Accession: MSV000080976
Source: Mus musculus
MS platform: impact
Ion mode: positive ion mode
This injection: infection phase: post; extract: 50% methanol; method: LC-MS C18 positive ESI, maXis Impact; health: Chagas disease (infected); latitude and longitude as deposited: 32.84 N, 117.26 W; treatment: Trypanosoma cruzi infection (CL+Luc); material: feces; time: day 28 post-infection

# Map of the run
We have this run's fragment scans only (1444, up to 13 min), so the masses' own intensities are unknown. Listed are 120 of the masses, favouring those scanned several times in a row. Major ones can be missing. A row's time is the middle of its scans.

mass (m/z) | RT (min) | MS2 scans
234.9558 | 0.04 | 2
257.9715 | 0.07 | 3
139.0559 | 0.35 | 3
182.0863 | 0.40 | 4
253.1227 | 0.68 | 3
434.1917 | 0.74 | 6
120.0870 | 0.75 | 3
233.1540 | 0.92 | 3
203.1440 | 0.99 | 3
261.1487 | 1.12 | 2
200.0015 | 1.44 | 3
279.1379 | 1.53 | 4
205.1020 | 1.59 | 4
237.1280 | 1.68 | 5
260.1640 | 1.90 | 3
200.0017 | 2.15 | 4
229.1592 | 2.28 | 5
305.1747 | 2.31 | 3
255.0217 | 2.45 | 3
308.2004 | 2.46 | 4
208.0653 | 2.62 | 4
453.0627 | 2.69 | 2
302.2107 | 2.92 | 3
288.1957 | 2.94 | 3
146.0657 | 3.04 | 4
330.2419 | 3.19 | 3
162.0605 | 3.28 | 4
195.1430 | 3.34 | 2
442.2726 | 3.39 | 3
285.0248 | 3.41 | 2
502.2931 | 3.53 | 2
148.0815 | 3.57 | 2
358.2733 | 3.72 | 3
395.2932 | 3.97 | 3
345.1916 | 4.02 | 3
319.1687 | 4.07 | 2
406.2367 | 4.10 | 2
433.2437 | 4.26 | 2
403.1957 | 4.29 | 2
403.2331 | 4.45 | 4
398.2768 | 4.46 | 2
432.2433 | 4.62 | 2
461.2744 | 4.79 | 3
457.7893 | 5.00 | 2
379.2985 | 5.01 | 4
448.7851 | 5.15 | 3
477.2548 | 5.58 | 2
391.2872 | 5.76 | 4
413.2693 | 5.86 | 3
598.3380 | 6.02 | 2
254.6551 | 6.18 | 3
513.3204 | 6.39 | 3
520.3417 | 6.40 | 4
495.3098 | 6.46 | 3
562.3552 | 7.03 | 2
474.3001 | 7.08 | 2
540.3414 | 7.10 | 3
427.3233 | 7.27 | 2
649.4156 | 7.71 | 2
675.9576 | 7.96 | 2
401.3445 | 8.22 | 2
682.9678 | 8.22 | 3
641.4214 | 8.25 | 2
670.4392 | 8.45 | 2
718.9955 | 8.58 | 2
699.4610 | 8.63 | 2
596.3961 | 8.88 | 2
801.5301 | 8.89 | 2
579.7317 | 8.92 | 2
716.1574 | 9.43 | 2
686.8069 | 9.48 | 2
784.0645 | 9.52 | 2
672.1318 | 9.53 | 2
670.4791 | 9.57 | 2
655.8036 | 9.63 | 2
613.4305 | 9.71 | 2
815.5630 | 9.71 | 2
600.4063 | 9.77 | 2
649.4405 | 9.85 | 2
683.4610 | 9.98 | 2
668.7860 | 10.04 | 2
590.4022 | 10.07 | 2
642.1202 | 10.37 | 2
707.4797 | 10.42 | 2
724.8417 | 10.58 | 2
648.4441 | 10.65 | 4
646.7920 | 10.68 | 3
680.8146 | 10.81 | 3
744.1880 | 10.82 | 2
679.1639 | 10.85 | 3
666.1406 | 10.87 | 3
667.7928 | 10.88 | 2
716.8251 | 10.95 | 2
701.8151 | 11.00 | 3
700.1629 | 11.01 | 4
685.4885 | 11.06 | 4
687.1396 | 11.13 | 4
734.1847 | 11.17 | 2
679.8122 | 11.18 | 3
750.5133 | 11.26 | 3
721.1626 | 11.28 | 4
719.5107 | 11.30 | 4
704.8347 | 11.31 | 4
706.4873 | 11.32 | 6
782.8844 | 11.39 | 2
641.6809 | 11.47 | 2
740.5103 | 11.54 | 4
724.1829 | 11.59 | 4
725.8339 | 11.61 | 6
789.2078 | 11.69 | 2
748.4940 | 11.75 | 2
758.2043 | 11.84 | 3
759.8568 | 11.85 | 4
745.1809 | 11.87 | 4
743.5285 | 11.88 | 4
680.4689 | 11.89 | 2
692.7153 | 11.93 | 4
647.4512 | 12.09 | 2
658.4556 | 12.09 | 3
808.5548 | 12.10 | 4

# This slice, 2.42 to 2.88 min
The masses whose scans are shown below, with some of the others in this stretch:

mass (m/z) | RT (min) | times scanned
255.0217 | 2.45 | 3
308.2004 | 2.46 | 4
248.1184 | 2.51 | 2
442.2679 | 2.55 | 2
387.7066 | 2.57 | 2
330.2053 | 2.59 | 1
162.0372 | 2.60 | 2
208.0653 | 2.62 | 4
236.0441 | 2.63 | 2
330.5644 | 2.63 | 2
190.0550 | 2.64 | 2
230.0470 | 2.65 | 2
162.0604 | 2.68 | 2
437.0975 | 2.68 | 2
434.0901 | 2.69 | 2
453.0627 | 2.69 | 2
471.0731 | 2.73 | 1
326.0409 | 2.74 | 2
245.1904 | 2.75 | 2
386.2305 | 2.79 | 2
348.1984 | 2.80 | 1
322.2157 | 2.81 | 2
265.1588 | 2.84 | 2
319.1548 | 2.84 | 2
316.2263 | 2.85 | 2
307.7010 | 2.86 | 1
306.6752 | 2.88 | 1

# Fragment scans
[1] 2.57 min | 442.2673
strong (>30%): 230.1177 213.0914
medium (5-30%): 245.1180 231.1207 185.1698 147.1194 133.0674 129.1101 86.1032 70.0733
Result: Tentative composition C20H36N5O6+. A better scan would help confirm this.

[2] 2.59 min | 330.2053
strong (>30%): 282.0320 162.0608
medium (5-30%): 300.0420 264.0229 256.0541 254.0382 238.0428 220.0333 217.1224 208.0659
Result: Tentative composition C15H28N3O5+. A better scan would help confirm this. Some main peaks are unassigned, so the spectrum may be mixed.

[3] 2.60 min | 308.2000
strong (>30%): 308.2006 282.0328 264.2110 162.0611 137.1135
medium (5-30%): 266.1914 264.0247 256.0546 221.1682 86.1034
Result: Tentative composition C16H26N3O3+. A better scan would help confirm this. Some main peaks are unassigned, so the spectrum may be mixed.

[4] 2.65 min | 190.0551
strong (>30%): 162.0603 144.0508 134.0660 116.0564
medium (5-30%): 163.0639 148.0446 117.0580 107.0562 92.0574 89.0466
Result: Reads as metal adduct ion.

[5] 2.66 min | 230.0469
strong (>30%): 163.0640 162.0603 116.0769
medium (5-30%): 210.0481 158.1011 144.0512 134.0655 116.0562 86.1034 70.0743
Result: Tentative composition C7H13NNaO4S+. This ion alone may not settle the call. Some main peaks are unassigned, so the spectrum may be mixed.

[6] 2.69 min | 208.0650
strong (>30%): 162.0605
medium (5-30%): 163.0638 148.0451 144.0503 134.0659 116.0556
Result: Tentative composition C7H14NO4S+. A better scan would help confirm this.
Peak formulas, by exact mass:
162.0605 C6H12NO2S+ (CH2O2 lost)

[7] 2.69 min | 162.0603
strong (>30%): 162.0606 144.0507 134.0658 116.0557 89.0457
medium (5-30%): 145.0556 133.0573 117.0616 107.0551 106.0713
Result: Tentative composition C6H12NO2S+. A better scan would help confirm this.

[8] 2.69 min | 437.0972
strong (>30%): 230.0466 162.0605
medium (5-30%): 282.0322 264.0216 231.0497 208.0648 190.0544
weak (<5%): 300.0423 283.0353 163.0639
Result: Tentative composition C20H18N2NaO8+.
Peak formulas, by exact mass:
230.0466 C12H8NO4+

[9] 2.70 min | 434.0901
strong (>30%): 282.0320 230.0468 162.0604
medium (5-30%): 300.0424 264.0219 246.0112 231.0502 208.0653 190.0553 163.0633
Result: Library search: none. Formula candidates: C15H20N3O10S+, score 0.09.

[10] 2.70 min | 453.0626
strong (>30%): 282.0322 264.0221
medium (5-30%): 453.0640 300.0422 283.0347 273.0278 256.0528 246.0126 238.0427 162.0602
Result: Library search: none. Formula candidates: C18H17N2O10S+, score 0.21.

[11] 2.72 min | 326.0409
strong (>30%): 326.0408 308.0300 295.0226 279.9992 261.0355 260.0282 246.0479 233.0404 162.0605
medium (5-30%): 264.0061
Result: Likely Urothion, CSc1c(C(O)CO)sc2nc3nc(N)[nH]c(=O)c3nc12 (C11H11N5O3S2, [M+H]+).

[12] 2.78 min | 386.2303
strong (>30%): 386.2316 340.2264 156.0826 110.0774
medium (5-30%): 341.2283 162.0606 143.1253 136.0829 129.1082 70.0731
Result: Tentative composition C18H32N3O6+. A better scan would help confirm this.

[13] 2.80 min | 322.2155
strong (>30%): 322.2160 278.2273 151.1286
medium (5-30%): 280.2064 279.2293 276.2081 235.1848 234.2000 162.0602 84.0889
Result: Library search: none. No confident formula. Precursor loses C2H2O to 280.2064, CO2 to 278.2273, CH2O2 to 276.2081.

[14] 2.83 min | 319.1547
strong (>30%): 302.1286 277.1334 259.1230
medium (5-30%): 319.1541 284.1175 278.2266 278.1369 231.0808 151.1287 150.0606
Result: Tentative composition C14H19N6O3+. A better scan would help confirm this.
Peak formulas, by exact mass:
259.1230 C13H15N4O2+ (CH4N2O lost)
277.1334 C13H17N4O3+ (CH2N2 lost)
284.1175 C14H14N5O2+ (H2O + NH3 lost)
302.1286 C14H16N5O3+ (NH3 lost)
319.1541 C14H19N6O3+ precursor

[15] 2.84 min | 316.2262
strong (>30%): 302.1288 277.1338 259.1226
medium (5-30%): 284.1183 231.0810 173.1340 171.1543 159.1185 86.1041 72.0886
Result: Tentative composition C15H30N3O4+. A better scan would help confirm this. Some main peaks are unassigned, so the spectrum may be mixed.

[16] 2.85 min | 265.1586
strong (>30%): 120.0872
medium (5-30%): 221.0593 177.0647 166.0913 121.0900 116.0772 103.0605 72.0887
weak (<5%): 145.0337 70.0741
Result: Ion C14H21N2O3+, likely [M+H]+ of C14H20N2O3; structure open. Some main peaks are unassigned, so the spectrum may be mixed.

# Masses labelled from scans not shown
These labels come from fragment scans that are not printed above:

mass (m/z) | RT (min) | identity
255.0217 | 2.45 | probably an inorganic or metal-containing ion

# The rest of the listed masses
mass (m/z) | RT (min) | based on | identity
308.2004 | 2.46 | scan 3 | tentatively C16H26N3O3+ (the spectrum may be mixed)
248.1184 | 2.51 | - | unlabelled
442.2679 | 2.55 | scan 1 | tentatively C20H36N5O6+
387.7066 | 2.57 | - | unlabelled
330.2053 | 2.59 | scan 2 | tentatively C15H28N3O5+ (the spectrum may be mixed)
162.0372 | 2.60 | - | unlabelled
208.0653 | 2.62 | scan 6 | tentatively C7H14NO4S+
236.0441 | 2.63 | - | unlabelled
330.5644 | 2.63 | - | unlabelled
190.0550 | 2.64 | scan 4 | probably a metal adduct ion
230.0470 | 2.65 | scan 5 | tentatively C7H13NNaO4S+ (the spectrum may be mixed)
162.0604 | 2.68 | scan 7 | tentatively C6H12NO2S+
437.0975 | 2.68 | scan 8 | tentatively C20H18N2NaO8+
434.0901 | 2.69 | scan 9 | unlabelled
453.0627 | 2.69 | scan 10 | unlabelled
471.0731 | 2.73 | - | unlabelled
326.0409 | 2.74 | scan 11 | likely Urothion, C11H11N5O3S2 [M+H]+
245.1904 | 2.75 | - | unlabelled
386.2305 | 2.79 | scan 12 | tentatively C18H32N3O6+
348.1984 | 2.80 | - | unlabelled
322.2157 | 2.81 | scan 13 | unlabelled
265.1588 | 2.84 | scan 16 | probably C14H20N2O3 [M+H]+ (the spectrum may be mixed)
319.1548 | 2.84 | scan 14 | tentatively C14H19N6O3+
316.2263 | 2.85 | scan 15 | tentatively C15H30N3O4+ (the spectrum may be mixed)
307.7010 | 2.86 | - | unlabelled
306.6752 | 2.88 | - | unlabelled